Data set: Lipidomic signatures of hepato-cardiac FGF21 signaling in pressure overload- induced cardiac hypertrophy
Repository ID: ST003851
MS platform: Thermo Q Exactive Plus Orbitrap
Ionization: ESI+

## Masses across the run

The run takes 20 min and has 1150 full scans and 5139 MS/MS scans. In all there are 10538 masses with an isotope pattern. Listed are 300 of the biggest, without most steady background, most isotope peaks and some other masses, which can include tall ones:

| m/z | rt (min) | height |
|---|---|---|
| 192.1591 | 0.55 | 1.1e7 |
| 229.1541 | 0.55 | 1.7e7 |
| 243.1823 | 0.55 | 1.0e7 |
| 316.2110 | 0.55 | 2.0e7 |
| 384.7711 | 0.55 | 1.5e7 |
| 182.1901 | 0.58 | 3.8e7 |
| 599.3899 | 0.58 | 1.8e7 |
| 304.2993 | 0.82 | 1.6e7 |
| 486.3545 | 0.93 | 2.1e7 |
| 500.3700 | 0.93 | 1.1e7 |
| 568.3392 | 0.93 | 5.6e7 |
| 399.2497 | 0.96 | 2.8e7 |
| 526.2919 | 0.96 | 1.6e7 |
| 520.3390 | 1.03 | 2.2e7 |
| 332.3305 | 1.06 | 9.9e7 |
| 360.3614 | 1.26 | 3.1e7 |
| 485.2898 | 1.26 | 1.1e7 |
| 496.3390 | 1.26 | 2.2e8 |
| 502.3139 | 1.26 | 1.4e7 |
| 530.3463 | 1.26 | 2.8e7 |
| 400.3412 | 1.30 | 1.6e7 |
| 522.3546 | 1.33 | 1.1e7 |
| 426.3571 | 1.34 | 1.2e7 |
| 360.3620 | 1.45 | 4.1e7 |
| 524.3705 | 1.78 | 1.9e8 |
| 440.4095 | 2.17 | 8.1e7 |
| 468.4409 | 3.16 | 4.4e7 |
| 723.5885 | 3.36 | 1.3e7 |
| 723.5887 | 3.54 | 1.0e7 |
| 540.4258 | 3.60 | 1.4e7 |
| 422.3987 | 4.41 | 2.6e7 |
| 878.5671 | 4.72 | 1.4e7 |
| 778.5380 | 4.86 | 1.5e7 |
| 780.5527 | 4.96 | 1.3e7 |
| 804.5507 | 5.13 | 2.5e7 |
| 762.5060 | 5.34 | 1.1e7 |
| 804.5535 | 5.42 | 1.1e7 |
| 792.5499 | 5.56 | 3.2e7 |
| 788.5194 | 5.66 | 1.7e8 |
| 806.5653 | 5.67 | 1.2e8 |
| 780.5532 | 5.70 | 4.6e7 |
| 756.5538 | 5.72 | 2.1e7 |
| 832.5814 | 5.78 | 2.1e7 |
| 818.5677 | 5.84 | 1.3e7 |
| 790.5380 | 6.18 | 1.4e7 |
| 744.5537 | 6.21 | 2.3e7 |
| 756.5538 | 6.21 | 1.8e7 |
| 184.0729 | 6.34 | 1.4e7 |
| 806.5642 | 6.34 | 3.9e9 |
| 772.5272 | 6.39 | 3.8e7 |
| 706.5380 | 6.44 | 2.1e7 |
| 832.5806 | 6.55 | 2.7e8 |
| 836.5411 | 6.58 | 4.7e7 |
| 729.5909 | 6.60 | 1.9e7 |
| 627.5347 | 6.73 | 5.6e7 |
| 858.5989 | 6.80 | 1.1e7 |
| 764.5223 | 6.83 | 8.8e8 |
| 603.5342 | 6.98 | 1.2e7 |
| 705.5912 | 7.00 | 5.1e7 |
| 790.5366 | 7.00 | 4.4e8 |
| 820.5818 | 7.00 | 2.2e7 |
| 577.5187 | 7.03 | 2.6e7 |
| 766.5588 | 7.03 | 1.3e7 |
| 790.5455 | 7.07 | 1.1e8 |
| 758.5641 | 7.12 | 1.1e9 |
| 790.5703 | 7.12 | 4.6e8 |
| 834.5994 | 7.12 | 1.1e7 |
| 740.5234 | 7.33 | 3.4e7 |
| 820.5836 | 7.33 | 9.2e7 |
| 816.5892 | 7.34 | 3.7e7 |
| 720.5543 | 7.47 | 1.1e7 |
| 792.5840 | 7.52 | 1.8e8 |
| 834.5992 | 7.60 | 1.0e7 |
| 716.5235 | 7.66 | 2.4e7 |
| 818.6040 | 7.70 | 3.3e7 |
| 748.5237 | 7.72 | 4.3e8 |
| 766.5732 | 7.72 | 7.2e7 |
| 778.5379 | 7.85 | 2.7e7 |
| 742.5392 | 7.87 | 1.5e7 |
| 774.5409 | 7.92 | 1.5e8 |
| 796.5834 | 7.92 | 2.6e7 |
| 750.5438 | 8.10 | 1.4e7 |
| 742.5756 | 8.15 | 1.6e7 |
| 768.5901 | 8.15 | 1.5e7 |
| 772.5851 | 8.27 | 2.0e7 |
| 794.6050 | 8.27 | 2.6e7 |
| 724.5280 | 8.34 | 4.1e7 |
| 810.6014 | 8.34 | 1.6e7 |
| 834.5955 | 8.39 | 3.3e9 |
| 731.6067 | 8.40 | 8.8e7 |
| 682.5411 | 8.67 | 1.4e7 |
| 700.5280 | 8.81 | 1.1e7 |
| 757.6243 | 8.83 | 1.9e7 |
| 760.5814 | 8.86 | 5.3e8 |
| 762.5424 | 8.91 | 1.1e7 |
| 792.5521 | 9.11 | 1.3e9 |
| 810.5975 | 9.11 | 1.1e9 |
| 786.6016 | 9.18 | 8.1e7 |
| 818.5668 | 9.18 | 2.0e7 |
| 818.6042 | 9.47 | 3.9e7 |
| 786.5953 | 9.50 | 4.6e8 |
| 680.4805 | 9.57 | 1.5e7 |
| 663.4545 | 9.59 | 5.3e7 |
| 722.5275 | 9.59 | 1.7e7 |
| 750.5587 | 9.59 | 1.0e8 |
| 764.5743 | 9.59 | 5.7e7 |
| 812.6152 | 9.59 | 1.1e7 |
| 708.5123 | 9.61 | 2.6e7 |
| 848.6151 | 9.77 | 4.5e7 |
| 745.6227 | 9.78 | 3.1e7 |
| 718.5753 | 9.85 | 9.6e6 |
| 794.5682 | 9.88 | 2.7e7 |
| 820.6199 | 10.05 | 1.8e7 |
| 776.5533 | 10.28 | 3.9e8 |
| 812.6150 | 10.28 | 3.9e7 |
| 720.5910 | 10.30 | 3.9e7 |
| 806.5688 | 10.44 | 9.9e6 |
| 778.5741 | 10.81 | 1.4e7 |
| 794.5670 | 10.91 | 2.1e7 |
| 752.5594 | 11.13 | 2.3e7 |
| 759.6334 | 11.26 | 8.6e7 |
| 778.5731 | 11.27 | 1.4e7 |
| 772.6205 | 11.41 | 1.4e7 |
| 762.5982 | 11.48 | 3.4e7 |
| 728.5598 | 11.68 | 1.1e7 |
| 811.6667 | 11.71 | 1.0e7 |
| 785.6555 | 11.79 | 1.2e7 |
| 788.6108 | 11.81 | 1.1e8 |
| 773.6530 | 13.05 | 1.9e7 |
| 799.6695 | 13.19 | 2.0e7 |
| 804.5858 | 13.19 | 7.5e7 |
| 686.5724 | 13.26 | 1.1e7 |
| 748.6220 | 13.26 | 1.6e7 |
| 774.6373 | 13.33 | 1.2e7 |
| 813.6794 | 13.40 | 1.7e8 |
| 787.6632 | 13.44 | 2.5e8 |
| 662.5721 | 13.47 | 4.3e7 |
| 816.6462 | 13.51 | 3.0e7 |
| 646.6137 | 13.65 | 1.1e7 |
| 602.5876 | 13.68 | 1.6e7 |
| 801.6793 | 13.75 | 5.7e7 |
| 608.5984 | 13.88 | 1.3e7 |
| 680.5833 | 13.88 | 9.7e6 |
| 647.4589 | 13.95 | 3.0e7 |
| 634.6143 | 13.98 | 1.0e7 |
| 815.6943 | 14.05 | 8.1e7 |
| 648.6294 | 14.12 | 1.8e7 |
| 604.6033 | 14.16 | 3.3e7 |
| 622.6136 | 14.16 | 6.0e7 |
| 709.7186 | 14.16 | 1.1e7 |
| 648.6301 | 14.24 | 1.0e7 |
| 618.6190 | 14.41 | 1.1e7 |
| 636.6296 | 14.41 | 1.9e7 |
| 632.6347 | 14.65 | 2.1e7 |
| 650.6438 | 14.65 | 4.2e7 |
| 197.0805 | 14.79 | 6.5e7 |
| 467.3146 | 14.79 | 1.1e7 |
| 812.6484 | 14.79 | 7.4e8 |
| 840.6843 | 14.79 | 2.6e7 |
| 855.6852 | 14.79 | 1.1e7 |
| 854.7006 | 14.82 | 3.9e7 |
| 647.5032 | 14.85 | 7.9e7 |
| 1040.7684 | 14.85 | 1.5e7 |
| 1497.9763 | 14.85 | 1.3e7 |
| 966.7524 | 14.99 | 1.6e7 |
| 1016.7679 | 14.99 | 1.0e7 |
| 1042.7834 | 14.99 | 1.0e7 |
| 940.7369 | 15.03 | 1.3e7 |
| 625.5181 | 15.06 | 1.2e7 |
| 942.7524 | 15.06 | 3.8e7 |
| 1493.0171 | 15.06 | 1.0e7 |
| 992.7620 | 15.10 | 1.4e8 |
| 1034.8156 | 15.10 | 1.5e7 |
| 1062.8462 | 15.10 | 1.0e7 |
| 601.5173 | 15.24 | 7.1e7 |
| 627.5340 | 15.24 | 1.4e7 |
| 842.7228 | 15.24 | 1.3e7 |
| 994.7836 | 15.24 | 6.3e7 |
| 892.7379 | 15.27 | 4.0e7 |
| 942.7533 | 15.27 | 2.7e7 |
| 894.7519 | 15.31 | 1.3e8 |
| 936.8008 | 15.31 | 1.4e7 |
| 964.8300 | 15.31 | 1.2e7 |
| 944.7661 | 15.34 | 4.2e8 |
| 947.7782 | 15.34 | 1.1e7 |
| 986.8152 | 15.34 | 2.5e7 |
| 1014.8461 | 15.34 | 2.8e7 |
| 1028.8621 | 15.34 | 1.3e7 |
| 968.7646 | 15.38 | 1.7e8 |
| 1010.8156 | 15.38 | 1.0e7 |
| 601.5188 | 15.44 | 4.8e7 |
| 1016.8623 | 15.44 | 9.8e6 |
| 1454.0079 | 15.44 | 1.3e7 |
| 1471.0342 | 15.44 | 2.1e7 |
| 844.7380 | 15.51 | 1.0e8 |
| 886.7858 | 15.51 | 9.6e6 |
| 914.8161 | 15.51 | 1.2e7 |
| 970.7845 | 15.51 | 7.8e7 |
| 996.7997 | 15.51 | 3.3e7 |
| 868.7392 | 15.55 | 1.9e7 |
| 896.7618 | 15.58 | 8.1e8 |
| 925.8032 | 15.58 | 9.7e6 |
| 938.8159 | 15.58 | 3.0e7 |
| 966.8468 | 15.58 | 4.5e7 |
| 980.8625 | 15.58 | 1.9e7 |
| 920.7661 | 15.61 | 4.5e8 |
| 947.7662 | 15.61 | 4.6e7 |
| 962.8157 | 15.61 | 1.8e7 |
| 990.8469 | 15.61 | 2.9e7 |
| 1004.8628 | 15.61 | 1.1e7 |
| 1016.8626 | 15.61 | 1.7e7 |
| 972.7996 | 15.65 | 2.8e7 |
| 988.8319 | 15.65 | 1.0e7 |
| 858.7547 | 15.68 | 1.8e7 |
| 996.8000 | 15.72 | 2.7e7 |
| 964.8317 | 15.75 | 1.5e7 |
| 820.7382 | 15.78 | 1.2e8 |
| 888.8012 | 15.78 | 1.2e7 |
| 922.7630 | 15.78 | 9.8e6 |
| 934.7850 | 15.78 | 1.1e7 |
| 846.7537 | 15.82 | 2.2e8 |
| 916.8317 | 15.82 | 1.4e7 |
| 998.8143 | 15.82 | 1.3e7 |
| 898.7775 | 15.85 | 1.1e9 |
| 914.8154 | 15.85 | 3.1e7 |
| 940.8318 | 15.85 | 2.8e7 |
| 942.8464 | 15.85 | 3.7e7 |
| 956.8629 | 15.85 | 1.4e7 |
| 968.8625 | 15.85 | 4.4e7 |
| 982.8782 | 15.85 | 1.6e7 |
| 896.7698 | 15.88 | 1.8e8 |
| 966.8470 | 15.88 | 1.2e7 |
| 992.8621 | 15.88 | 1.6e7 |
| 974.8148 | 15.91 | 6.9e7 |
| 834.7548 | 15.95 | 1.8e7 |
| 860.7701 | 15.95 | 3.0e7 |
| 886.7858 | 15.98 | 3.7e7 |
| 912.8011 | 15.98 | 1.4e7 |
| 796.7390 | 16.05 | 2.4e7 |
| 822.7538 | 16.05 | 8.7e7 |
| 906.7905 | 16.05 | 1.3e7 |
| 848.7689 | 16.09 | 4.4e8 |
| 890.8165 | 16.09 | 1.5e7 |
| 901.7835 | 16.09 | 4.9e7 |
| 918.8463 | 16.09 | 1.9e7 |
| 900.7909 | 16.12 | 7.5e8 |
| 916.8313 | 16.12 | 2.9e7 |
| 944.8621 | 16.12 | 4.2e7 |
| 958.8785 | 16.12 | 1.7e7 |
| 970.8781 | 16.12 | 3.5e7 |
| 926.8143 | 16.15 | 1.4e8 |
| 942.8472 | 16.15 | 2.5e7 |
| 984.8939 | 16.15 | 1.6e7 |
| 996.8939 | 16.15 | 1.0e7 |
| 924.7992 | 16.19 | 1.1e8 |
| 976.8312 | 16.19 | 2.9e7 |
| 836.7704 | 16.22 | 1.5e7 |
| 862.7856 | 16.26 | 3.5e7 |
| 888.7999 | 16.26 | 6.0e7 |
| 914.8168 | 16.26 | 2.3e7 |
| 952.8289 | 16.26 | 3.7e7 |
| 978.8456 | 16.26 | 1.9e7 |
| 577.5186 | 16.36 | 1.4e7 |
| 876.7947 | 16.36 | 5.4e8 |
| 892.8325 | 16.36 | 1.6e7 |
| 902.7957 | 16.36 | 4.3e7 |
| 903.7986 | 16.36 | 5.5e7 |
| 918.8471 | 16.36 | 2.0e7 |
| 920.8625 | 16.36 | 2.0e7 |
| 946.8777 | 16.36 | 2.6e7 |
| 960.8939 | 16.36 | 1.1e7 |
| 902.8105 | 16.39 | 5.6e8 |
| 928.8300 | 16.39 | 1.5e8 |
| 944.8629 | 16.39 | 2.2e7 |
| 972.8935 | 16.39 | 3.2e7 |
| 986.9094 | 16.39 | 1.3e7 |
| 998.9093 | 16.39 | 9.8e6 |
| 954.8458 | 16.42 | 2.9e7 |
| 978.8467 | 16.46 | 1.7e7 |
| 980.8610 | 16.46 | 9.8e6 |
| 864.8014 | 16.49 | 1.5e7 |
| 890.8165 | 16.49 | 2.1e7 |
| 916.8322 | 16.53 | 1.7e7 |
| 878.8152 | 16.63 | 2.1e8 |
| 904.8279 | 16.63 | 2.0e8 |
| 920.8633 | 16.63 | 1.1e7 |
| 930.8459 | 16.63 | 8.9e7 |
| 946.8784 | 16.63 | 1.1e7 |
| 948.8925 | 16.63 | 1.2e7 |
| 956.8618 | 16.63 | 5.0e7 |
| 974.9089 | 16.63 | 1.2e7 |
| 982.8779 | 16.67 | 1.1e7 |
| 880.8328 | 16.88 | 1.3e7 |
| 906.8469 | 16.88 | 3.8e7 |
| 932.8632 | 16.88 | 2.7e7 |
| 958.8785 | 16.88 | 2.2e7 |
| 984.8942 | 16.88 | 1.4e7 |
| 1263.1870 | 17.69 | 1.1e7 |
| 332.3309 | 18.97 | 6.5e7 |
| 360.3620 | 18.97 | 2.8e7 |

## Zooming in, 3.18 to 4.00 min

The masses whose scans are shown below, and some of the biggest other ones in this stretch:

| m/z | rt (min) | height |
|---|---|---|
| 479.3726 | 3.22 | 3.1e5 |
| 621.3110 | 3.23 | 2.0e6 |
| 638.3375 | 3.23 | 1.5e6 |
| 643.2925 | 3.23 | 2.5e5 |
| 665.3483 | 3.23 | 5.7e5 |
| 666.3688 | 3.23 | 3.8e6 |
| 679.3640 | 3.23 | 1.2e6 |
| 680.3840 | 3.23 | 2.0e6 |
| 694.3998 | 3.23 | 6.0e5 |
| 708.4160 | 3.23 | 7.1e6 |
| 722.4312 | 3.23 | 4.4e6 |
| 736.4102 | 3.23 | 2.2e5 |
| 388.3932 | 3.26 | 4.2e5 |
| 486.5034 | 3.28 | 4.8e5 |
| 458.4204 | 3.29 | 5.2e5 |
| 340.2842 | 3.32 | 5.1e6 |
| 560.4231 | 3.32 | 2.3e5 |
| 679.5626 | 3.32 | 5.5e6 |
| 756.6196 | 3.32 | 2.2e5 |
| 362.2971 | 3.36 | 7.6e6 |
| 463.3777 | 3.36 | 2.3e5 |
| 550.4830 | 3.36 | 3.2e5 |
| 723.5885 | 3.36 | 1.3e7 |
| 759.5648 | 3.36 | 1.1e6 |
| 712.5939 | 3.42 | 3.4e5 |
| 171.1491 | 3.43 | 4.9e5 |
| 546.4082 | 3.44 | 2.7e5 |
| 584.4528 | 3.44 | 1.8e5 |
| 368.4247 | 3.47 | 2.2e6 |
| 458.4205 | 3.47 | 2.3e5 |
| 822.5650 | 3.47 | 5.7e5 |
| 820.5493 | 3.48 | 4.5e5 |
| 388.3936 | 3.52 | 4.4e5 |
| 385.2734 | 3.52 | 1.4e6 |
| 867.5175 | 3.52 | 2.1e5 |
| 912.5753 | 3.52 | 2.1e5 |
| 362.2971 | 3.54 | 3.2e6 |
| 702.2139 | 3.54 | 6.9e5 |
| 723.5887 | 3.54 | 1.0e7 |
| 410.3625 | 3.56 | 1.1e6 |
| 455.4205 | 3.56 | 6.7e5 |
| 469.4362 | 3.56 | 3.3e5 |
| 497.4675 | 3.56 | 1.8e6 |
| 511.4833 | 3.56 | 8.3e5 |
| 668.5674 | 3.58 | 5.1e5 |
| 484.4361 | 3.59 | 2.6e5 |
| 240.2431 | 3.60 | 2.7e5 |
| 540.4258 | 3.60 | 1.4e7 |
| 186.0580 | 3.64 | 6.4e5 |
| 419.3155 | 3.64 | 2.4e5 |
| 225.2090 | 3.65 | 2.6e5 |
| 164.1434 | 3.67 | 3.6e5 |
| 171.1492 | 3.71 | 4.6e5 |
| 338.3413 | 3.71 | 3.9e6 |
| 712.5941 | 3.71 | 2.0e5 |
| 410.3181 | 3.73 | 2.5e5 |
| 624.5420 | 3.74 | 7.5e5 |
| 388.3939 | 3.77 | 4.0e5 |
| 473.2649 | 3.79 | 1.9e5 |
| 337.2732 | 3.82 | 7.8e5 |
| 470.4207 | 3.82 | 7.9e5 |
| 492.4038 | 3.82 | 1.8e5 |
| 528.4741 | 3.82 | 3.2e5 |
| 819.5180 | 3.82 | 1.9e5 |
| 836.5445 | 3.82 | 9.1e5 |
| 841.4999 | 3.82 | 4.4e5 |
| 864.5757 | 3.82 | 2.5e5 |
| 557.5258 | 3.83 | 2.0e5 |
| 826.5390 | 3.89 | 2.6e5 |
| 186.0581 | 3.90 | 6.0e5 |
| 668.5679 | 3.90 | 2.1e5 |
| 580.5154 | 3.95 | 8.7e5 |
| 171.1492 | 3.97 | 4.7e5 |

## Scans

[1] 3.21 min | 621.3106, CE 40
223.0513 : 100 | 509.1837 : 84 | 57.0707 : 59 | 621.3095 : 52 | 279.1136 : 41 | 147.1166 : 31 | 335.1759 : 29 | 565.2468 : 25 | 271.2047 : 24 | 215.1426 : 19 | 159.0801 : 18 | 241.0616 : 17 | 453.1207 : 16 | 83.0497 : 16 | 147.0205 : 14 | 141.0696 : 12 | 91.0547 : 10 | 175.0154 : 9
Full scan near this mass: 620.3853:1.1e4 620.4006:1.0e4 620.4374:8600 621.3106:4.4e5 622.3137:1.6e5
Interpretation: Likely formula C33H50O7P2 ([M+H]+, ion C33H51O7P2+). (p = 0.94).
Assigned peaks: 621.3095 precursor | 565.2468 C29H43O7P2+ (loss of C4H8) | 335.1759 C12H33O6P2+ | 215.1426 C15H19O+ | 175.0154 C6H8O4P+ | 159.0801 C11H11O+ | 147.1166 C11H15+ | 147.0205 C5H8O3P+ | 141.0696 C11H9+ | 91.0547 C7H7+ | 83.0497 C5H7O+ | 57.0707 C4H9+

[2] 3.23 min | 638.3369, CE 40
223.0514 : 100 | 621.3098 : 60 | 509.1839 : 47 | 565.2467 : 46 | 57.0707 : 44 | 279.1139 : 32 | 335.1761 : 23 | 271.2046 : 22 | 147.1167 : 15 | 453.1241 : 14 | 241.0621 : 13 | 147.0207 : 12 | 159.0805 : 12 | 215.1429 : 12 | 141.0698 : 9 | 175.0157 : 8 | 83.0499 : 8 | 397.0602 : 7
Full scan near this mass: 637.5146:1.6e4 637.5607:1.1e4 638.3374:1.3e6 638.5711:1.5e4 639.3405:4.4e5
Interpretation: Elutes with scan 1, and together they fit one molecule, C33H50O7P2, as [M+H]+ there and [M+NH4]+ here. Tentatively CC(C)(C)c1ccc(OP2OCC3(CO2)COP(=O)(Oc2ccc(C(C)(C)C)cc2C(C)(C)C)OC3)c(C(C)(C)C)c1 (C33H50O7P2, [M+NH4]+). (p = 0.54).
Ranked candidates for C33H50O7P2 [M+NH4]+: 0.54 CC(C)(C)c1ccc(OP2OCC3(CO2)COP(=O)(Oc2ccc(C(C)(C)C)cc2C(C)(C)C)OC3)c(C(C)(C)C)c1 | 0.46 other
Assigned peaks: 621.3098 C33H51O7P2+ (loss of NH3) | 565.2467 C29H43O7P2+ (loss of C4H11N) | 509.1839 C25H35O7P2+ | 453.1241 C21H27O7P2+ | 397.0602 C17H19O7P2+ | 241.0621 C11H14O4P+ | 215.1429 C15H19O+ | 175.0157 C6H8O4P+ | 159.0805 C11H11O+ | 147.1167 C11H15+ | 147.0207 C5H8O3P+ | 141.0698 C11H9+ | 83.0499 C5H7O+ | 57.0707 C4H9+

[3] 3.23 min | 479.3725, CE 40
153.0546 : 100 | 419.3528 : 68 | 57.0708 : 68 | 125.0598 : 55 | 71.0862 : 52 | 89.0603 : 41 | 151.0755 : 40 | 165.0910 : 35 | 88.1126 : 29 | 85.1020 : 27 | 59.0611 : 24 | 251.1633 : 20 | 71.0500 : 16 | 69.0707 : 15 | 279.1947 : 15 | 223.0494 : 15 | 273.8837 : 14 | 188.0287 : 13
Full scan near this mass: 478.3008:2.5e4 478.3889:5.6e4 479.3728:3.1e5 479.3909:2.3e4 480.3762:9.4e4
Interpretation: Tentative composition C29H51O5+. (p = 0.78).
Assigned peaks: 419.3528 C27H47O3+ (loss of C2H4O2) | 279.1947 C17H27O3+ | 165.0910 C10H13O2+ | 153.0546 C8H9O3+ | 151.0755 C9H11O2+ | 125.0598 C7H9O2+ | 85.1020 C6H13+ | 71.0862 C5H11+ | 71.0500 C4H7O+ | 69.0707 C5H9+ | 57.0708 C4H9+

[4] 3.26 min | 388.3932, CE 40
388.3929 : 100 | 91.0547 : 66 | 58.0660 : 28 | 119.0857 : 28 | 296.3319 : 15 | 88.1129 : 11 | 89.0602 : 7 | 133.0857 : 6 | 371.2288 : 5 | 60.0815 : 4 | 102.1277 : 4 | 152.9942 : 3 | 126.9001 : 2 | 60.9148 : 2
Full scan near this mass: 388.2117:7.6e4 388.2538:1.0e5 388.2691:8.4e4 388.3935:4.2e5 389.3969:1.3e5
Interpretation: The ion is C27H50N+. (p = 1.00).
Assigned peaks: 388.3929 precursor | 296.3319 C20H42N+ (loss of C7H8) | 119.0857 C9H11+ | 102.1277 C6H16N+ | 91.0547 C7H7+ | 88.1129 C5H14N+ | 60.0815 C3H10N+ | 58.0660 C3H8N+

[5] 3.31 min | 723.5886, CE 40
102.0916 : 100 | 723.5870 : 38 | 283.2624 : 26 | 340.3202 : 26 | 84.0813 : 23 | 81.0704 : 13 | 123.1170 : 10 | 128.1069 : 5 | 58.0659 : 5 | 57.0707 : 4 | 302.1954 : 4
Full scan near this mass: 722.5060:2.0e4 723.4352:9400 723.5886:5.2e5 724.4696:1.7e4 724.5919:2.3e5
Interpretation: Tentative composition C42H79N2O7+. (p = 0.69).
Assigned peaks: 723.5870 precursor | 340.3202 C21H42NO2+ | 283.2624 C18H35O2+ | 128.1069 C7H14NO+ | 123.1170 C9H15+ | 102.0916 C5H12NO+ | 84.0813 C5H10N+ | 81.0704 C6H9+ | 58.0659 C3H8N+

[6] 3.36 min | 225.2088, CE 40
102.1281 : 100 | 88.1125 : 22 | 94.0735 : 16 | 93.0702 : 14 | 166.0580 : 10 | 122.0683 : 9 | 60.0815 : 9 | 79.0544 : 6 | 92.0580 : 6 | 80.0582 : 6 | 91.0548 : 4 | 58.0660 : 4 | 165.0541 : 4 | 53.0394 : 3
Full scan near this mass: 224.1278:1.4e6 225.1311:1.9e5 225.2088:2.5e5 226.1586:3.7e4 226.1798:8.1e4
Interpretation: Small ions: 102.1281 C6H16N+, 88.1125 C5H14N+, 60.0815 C3H10N+. Formula: undetermined. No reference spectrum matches. The spectrum may be mixed.

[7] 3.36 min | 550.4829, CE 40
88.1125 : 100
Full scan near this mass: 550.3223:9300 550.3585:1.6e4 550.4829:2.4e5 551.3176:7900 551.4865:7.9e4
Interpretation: Small ions: 88.1125 C5H14N+. Formula candidates: C34H64NO4+, score 0.61. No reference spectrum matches.

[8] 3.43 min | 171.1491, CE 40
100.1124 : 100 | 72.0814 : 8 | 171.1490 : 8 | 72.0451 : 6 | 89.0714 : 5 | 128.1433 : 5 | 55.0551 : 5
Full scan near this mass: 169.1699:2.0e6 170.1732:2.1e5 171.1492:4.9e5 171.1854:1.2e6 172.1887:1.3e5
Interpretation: Likely formula C9H18N2O ([M+H]+, ion C9H19N2O+). (p = 0.87) The spectrum may be mixed.
Ranked candidates for C9H18N2O [M+H]+: 0.21 2-amino-N-cyclohexylpropanamide, CC(N)C(=O)NC1CCCCC1 | 0.79 other
Assigned peaks: 171.1490 precursor | 128.1433 C8H18N+ (loss of HNCO) | 100.1124 C6H14N+ (loss of C3H5NO) | 89.0714 C3H9N2O+ (loss of C6H10) | 72.0814 C4H10N+ (loss of C5H9NO) | 72.0451 C3H6NO+ (loss of C6H13N) | 55.0551 C4H7+

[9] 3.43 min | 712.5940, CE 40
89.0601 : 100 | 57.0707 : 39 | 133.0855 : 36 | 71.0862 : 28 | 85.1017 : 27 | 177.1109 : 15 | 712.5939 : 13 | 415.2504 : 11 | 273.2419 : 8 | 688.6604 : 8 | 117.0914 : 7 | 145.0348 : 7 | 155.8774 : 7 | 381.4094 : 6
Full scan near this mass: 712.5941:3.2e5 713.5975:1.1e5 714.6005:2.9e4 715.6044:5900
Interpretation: Likely formula C38H78O10 ([M+NH4]+, ion C38H82NO10+). (p = 0.96). Class: Organooxygen compounds.
Ranked candidates for C38H78O10 [M+NH4]+: 0.14 CCCCCCCCCCCCCCCCCCCCOCCOCCOCCOCCOCCOCCOCCOCCOCCO (in silico) | 0.05 CCCCCCCCCCCCCCCCCCOCCOCCOCCOCCOCCOCCOCCOCCOCCOCC | 0.03 CCCCCCCCCCCCCCCCCCOCC(C)OCC(C)OCCOCCOCCOCCOCCOCCOCCO (in silico) | 0.78 other
Assigned peaks: 712.5939 precursor | 381.4094 C26H53O+ | 273.2419 C16H33O3+ | 117.0914 C6H13O2+ | 85.1017 C6H13+ | 71.0862 C5H11+ | 57.0707 C4H9+

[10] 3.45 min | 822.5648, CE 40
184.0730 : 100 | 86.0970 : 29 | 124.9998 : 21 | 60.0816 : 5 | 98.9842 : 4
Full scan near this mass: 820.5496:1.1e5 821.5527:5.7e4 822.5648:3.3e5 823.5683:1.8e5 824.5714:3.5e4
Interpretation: Likely formula C46H80NO9P ([M+H]+, ion C46H81NO9P+). (p = 0.91). Class: Glycerophospholipids.
Assigned peaks: 184.0730 C5H15NO4P+ | 124.9998 C2H6O4P+ | 86.0970 C5H12N+ | 60.0816 C3H10N+

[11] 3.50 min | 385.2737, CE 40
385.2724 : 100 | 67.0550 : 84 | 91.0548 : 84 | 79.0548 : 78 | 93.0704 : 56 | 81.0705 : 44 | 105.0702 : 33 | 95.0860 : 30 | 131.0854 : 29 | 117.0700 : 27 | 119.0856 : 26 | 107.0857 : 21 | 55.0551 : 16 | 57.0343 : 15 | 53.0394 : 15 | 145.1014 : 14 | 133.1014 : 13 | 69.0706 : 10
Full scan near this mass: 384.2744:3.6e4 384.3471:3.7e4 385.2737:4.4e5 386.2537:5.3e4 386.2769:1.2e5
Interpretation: The ion is C25H37O3+. (p = 0.99).
Assigned peaks: 385.2724 precursor | 145.1014 C11H13+ | 133.1014 C10H13+ | 131.0854 C10H11+ | 119.0856 C9H11+ | 117.0700 C9H9+ | 107.0857 C8H11+ | 105.0702 C8H9+ | 95.0860 C7H11+ | 93.0704 C7H9+ | 91.0548 C7H7+ | 81.0705 C6H9+ | 79.0548 C6H7+ | 69.0706 C5H9+ | 67.0550 C5H7+ | 57.0343 C3H5O+ | 55.0551 C4H7+ | 53.0394 C4H5+

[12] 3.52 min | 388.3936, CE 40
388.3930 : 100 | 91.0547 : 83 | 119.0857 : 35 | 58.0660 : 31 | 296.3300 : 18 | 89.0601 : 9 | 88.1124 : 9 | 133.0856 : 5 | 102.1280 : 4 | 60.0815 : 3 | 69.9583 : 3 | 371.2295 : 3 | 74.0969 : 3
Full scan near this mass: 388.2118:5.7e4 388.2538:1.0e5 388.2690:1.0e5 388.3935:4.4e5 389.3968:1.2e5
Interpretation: Likely N-Benzyldimethylstearyl ammonium, CCCCCCCCCCCCCCCCCC[N+](C)(C)Cc1ccccc1 or a close isomer (C27H50N, [M]+). (p = 0.80). Class: Benzene and substituted derivatives.
Assigned peaks: 388.3930 precursor | 119.0857 C9H11+ | 102.1280 C6H16N+ | 91.0547 C7H7+ | 88.1124 C5H14N+ | 60.0815 C3H10N+ | 58.0660 C3H8N+

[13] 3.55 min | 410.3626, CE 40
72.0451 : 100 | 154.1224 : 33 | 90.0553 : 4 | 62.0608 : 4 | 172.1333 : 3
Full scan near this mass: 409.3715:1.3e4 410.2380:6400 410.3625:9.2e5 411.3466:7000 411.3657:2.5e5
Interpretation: Likely formula C25H47NO3 ([M+H]+, ion C25H48NO3+). (p = 0.72).
Assigned peaks: 154.1224 C9H16NO+ | 72.0451 C3H6NO+

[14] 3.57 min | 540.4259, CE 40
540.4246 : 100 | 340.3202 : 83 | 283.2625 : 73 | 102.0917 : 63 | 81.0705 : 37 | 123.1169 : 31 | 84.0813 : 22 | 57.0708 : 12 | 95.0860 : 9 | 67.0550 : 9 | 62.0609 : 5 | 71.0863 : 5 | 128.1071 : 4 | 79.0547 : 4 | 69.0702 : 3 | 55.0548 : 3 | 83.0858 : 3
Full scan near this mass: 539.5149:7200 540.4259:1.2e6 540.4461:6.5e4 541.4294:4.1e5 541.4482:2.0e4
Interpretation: The ion is C31H58NO6+. (p = 0.99).
Assigned peaks: 540.4246 precursor | 340.3202 C21H42NO2+ | 283.2625 C18H35O2+ | 128.1071 C7H14NO+ | 123.1169 C9H15+ | 102.0917 C5H12NO+ | 95.0860 C7H11+ | 84.0813 C5H10N+ | 81.0705 C6H9+ | 79.0547 C6H7+ | 71.0863 C5H11+ | 67.0550 C5H7+ | 62.0609 C2H8NO+ | 57.0708 C4H9+

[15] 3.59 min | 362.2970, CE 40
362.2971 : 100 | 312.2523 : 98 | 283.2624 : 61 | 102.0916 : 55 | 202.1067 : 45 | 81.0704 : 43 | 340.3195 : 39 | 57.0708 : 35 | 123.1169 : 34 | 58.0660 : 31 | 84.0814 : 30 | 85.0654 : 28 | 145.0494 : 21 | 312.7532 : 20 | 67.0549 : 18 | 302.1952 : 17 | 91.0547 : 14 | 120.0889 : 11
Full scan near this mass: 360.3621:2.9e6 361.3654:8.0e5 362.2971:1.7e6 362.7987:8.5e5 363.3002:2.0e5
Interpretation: Likely multiply charged ion. Another ion of the same compound would help confirm this. (p = 0.90)

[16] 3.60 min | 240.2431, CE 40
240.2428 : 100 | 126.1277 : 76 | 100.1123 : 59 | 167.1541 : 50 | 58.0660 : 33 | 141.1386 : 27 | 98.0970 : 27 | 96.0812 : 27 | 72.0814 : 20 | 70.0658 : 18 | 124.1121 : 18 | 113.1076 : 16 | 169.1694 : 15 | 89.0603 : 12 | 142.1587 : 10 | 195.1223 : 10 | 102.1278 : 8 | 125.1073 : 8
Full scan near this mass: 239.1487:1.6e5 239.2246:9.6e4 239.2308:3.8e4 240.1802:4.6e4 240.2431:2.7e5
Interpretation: The ion is C14H30N3+. (p = 0.93).
Assigned peaks: 240.2428 precursor | 167.1541 C10H19N2+ (loss of C4H11N) | 142.1587 C9H20N+ (loss of C5H10N2) | 141.1386 C8H17N2+ (loss of C6H13N) | 126.1277 C8H16N+ | 125.1073 C7H13N2+ | 124.1121 C8H14N+ | 113.1076 C6H13N2+ | 102.1278 C6H16N+ | 100.1123 C6H14N+ | 98.0970 C6H12N+ | 96.0812 C6H10N+ | 72.0814 C4H10N+ | 70.0658 C4H8N+ | 58.0660 C3H8N+

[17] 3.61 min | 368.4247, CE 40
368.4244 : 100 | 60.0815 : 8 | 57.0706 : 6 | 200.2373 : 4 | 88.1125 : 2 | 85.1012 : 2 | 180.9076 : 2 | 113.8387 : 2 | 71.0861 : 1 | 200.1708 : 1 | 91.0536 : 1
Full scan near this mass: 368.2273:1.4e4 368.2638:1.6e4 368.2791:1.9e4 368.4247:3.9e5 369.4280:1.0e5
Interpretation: The ion is C25H54N+. (p = 0.96). Class: Organonitrogen compounds.
Assigned peaks: 368.4244 precursor | 200.2373 C13H30N+ | 88.1125 C5H14N+ | 85.1012 C6H13+ | 71.0861 C5H11+ | 60.0815 C3H10N+ | 57.0706 C4H9+

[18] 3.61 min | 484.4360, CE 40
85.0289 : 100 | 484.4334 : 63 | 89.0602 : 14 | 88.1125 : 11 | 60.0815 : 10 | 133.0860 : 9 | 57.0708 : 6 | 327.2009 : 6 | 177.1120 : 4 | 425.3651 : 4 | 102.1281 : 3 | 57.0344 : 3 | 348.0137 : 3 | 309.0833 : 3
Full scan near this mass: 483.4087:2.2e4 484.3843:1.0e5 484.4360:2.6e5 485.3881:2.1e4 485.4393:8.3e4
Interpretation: Level 3: CAR 22:0 | C29H57NO4 | [M+H]+.
Assigned peaks: 484.4334 precursor | 88.1125 C5H14N+ | 85.0289 C4H5O2+ | 60.0815 C3H10N+ | 57.0708 C4H9+

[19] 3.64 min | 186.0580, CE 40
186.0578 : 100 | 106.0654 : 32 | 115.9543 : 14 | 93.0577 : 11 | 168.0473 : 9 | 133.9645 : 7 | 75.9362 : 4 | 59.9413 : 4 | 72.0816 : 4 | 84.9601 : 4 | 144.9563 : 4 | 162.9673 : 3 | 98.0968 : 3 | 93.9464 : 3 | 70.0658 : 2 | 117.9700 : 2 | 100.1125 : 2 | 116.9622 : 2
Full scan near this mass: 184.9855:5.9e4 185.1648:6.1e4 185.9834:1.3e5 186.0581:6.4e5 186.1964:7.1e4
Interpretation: Tentative composition C8H12NO2S+. This spectrum alone may not be enough to confirm it. (p = 0.74).
Assigned peaks: 186.0578 precursor | 168.0473 C8H10NOS+ (loss of H2O) | 106.0654 C7H8N+ (loss of CH4O2S) | 98.0968 C6H12N+ (loss of C2O2S) | 93.0577 C6H7N+• | 72.0816 C4H10N+ | 70.0658 C4H8N+

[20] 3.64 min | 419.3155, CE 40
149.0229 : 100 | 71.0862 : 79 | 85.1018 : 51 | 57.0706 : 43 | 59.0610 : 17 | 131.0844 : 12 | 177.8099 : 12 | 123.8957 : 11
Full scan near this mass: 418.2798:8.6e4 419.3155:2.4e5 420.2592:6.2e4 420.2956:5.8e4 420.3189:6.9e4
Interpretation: Formula candidates: C26H43O4+, score 0.88. If C26H43O4+: assigned product ions: 149.0229 C8H5O3+, 85.1018 C6H13+, 71.0862 C5H11+, 57.0706 C4H9+. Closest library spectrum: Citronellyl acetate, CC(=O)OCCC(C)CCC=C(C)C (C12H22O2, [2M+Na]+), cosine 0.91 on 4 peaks; too weak to name it.

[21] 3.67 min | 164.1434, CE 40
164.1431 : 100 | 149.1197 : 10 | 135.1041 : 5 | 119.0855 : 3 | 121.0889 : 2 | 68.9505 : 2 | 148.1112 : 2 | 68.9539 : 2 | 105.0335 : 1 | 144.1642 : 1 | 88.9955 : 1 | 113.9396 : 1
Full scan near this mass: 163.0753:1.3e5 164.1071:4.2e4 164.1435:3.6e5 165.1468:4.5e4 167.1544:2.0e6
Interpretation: Likely formula C11H17N ([M+H]+, ion C11H18N+). (p = 0.90).
Assigned peaks: 164.1431 precursor | 149.1197 C10H15N+• | 135.1041 C9H13N+• | 121.0889 C8H11N+• | 119.0855 C9H11+ (loss of C2H7N)

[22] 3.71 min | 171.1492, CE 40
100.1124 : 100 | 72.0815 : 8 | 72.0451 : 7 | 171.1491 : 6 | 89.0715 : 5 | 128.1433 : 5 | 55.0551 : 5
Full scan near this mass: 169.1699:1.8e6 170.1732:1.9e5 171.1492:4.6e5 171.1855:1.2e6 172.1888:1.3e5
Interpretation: Likely formula C9H18N2O ([M+H]+, ion C9H19N2O+). (p = 0.87) The spectrum may be mixed.
Ranked candidates for C9H18N2O [M+H]+: 0.21 2-amino-N-cyclohexylpropanamide, CC(N)C(=O)NC1CCCCC1 | 0.79 other
Assigned peaks: 171.1491 precursor | 128.1433 C8H18N+ (loss of HNCO) | 100.1124 C6H14N+ (loss of C3H5NO) | 89.0715 C3H9N2O+ (loss of C6H10) | 72.0815 C4H10N+ (loss of C5H9NO) | 72.0451 C3H6NO+ (loss of C6H13N) | 55.0551 C4H7+

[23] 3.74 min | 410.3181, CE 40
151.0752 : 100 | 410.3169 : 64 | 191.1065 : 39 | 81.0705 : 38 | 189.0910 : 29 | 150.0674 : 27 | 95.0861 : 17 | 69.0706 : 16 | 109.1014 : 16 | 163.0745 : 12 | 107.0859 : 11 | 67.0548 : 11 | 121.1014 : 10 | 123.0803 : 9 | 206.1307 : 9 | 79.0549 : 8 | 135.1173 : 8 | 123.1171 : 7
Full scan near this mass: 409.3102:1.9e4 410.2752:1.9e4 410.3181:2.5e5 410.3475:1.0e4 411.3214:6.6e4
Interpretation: Formula only (level 4): ion C28H42O2+; adduct uncertain.
Assigned peaks: 410.3169 precursor | 191.1065 C12H15O2+ | 189.0910 C12H13O2+ | 151.0752 C9H11O2+ | 150.0674 C9H10O2+• | 135.1173 C10H15+ | 123.1171 C9H15+ | 123.0803 C8H11O+ | 121.1014 C9H13+ | 109.1014 C8H13+ | 107.0859 C8H11+ | 95.0861 C7H11+ | 81.0705 C6H9+ | 79.0549 C6H7+ | 69.0706 C5H9+ | 67.0548 C5H7+

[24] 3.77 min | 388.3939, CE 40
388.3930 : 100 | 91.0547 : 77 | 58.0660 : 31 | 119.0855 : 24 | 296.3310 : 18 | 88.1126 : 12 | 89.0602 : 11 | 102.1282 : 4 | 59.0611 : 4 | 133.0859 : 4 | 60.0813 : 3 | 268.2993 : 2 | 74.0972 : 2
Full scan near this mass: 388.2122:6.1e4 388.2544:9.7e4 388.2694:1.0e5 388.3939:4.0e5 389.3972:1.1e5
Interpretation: Likely N-Benzyldimethylstearyl ammonium, CCCCCCCCCCCCCCCCCC[N+](C)(C)Cc1ccccc1 or a close isomer (C27H50N, [M]+). (p = 0.80) The spectrum may be mixed.
Assigned peaks: 388.3930 precursor | 296.3310 C20H42N+ (loss of C7H8) | 119.0855 C9H11+ | 102.1282 C6H16N+ | 91.0547 C7H7+ | 88.1126 C5H14N+ | 60.0813 C3H10N+ | 58.0660 C3H8N+

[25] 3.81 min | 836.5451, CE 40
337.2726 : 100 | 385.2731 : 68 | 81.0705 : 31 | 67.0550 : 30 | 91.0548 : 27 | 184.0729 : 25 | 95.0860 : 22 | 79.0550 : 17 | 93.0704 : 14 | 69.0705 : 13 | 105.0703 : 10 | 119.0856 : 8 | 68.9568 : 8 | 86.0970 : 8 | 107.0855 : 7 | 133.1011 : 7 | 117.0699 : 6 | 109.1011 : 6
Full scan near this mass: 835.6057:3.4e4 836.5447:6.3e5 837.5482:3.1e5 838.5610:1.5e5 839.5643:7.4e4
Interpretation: The ion is C46H79NO10P+. (p = 0.98). Class: Glycerophospholipids.
Assigned peaks: 184.0729 C5H15NO4P+ | 133.1011 C10H13+ | 119.0856 C9H11+ | 117.0699 C9H9+ | 109.1011 C8H13+ | 107.0855 C8H11+ | 105.0703 C8H9+ | 95.0860 C7H11+ | 93.0704 C7H9+ | 91.0548 C7H7+ | 86.0970 C5H12N+ | 81.0705 C6H9+ | 79.0550 C6H7+ | 69.0705 C5H9+ | 67.0550 C5H7+

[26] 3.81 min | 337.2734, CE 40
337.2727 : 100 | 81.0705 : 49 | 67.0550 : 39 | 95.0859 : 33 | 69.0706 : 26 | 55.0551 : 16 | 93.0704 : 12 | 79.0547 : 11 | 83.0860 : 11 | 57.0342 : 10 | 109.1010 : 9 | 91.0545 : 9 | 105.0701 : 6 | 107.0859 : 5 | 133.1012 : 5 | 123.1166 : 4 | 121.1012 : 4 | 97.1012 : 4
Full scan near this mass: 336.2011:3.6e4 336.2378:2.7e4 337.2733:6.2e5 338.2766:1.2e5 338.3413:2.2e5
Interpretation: The ion is C21H37O3+. (p = 1.00).
Assigned peaks: 337.2727 precursor | 133.1012 C10H13+ | 123.1166 C9H15+ | 121.1012 C9H13+ | 109.1010 C8H13+ | 107.0859 C8H11+ | 105.0701 C8H9+ | 97.1012 C7H13+ | 95.0859 C7H11+ | 93.0704 C7H9+ | 91.0545 C7H7+ | 83.0860 C6H11+ | 81.0705 C6H9+ | 79.0547 C6H7+ | 69.0706 C5H9+ | 67.0550 C5H7+ | 57.0342 C3H5O+ | 55.0551 C4H7+

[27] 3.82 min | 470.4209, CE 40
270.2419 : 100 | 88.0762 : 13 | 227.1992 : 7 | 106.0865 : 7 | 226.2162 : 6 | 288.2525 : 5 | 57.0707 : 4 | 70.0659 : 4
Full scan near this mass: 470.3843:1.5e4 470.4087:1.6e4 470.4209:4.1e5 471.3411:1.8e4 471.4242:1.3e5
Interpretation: Likely formula C28H55NO4 ([M+H]+, ion C28H56NO4+).

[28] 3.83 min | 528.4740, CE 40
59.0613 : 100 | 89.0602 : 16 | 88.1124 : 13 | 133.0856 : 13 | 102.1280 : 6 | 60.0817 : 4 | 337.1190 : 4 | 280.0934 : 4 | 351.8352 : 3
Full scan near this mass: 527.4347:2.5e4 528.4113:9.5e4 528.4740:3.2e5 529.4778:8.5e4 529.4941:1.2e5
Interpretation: Small ions: 102.1280 C6H16N+, 89.0602 C4H9O2+, 88.1124 C5H14N+, 59.0613 C2H7N2+. Commonly read as 89.0602 (polyethylene glycol unit), though other structures fit. Formula: undetermined. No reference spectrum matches.

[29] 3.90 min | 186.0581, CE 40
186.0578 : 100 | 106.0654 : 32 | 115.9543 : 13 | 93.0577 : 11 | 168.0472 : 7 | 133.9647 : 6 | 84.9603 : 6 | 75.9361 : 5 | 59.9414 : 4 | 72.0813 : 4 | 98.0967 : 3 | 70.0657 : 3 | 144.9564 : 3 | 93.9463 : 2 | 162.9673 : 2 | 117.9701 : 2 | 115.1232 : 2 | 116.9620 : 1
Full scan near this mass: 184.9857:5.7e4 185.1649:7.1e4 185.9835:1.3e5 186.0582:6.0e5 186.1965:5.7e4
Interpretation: Tentative composition C8H12NO2S+. This spectrum alone may not be enough to confirm it. (p = 0.65).
Assigned peaks: 186.0578 precursor | 106.0654 C7H8N+ (loss of CH4O2S) | 98.0967 C6H12N+ (loss of C2O2S) | 93.0577 C6H7N+• | 72.0813 C4H10N+ | 70.0657 C4H8N+

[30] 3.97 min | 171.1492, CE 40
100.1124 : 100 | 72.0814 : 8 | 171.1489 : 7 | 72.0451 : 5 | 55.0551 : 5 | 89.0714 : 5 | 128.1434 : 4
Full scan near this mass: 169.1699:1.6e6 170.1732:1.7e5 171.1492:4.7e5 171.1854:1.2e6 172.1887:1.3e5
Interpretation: Likely formula C9H18N2O ([M+H]+, ion C9H19N2O+). (p = 0.87) The spectrum may be mixed.
Ranked candidates for C9H18N2O [M+H]+: 0.21 2-amino-N-cyclohexylpropanamide, CC(N)C(=O)NC1CCCCC1 | 0.79 other
Assigned peaks: 171.1489 precursor | 128.1434 C8H18N+ (loss of HNCO) | 100.1124 C6H14N+ (loss of C3H5NO) | 89.0714 C3H9N2O+ (loss of C6H10) | 72.0814 C4H10N+ (loss of C5H9NO) | 72.0451 C3H6NO+ (loss of C6H13N) | 55.0551 C4H7+

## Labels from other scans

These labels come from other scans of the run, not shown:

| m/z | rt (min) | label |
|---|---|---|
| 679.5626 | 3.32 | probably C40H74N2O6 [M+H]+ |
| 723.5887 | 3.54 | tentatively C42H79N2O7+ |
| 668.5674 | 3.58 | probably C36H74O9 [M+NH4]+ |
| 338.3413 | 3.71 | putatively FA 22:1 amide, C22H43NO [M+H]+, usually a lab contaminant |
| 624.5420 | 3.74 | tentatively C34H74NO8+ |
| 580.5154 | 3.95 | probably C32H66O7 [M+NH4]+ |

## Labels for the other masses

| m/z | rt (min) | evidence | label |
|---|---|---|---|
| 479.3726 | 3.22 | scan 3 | tentatively C29H51O5+ |
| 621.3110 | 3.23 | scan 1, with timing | probably [M+H]+ of the molecule that gives 638.3375 (C33H50O7P2), usually a lab contaminant |
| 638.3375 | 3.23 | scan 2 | tentatively CC(C)(C)c1ccc(OP2OCC3(CO2)COP(=O)(Oc2ccc(C(C)(C)C)cc2C(C)(C)C)OC3)c(C(C)(C)C)c1, C33H50O7P2 [M+NH4]+, usually a lab contaminant |
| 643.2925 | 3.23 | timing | probably [M+Na]+ of the molecule that gives 638.3375 (C33H50O7P2), usually a lab contaminant |
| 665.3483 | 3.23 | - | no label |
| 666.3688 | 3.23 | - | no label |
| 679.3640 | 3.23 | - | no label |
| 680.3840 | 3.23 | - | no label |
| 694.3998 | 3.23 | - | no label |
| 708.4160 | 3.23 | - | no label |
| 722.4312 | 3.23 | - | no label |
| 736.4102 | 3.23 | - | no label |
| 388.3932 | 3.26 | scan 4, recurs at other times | C27H50N+ (perhaps background, or a peak's tail) |
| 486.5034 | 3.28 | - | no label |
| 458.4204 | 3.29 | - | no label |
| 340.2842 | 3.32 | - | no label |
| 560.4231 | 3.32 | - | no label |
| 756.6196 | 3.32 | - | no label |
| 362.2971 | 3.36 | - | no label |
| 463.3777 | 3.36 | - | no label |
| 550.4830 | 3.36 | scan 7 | no label |
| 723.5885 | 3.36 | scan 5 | tentatively C42H79N2O7+ |
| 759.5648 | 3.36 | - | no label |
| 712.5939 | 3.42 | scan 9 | probably C38H78O10 [M+NH4]+ |
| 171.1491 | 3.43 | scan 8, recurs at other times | probably C9H18N2O [M+H]+ (the spectrum may be mixed) (perhaps background, or a peak's tail) |
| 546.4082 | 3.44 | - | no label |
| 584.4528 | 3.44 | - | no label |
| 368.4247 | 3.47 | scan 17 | C25H54N+ |
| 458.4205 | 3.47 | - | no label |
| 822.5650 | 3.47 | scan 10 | probably C46H80NO9P [M+H]+ |
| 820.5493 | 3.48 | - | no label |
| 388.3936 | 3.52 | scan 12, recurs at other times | likely N-Benzyldimethylstearyl ammonium or an isomer, C27H50N [M]+, usually a lab contaminant (perhaps background, or a peak's tail) |
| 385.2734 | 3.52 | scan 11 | C25H37O3+ |
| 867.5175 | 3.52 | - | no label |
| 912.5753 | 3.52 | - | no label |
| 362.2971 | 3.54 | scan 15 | probably a multiply charged ion |
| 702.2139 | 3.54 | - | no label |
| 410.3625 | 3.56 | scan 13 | probably C25H47NO3 [M+H]+ |
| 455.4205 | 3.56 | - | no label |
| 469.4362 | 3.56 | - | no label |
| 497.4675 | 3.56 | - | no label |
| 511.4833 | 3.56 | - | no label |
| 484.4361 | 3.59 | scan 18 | CAR 22:0, C29H57NO4 [M+H]+ |
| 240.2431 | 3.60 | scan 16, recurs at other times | C14H30N3+ (perhaps background, or a peak's tail) |
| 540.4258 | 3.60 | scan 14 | C31H58NO6+ |
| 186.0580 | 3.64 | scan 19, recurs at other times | tentatively C8H12NO2S+ (perhaps background, or a peak's tail) |
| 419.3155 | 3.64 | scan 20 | no label |
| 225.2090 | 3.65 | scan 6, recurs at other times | no label (perhaps background, or a peak's tail) |
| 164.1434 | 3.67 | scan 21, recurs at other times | probably C11H17N [M+H]+ (perhaps background, or a peak's tail) |
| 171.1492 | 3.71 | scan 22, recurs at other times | probably C9H18N2O [M+H]+ (the spectrum may be mixed) (perhaps background, or a peak's tail) |
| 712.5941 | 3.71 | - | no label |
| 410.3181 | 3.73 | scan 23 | C28H42O2+ |
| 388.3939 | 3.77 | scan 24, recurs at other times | likely N-Benzyldimethylstearyl ammonium or an isomer, C27H50N [M]+ (the spectrum may be mixed), usually a lab contaminant (perhaps background, or a peak's tail) |
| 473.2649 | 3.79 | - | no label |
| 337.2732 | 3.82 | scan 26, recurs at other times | C21H37O3+ (perhaps background, or a peak's tail) |
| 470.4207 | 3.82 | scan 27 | probably C28H55NO4 [M+H]+ |
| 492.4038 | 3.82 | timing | probably [M+Na]+ of the molecule that gives 470.4207 (C28H55NO4) |
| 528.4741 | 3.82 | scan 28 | no label |
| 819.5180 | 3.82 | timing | probably [M+H]+ of the molecule that gives 836.5445 (C46H75O10P) |
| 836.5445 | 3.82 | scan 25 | C46H79NO10P+, which with 819.5180 and 841.4999 fits [M+NH4]+ of C46H75O10P |
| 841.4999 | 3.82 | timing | probably [M+Na]+ of the molecule that gives 836.5445 (C46H75O10P) |
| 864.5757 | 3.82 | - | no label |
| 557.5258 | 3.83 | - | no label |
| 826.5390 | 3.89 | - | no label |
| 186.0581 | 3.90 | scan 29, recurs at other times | tentatively C8H12NO2S+ (perhaps background, or a peak's tail) |
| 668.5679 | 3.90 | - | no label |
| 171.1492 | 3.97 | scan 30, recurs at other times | probably C9H18N2O [M+H]+ (the spectrum may be mixed) (perhaps background, or a peak's tail) |

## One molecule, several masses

- At 3.23 min, 3 masses probably come from one molecule, tentatively CC(C)(C)c1ccc(OP2OCC3(CO2)COP(=O)(Oc2ccc(C(C)(C)C)cc2C(C)(C)C)OC3)c(C(C)(C)C)c1 (C33H50O7P2), usually a lab contaminant: 638.3375 [M+NH4]+, 621.3110 [M+H]+ and 643.2925 [M+Na]+.
- At 3.82 min, 2 masses probably come from one molecule, C28H55NO4: 470.4207 [M+H]+ and 492.4038 [M+Na]+.
- At 3.82 min, 3 masses probably come from one molecule, C46H75O10P: 836.5445 [M+NH4]+, 819.5180 [M+H]+ and 841.4999 [M+Na]+.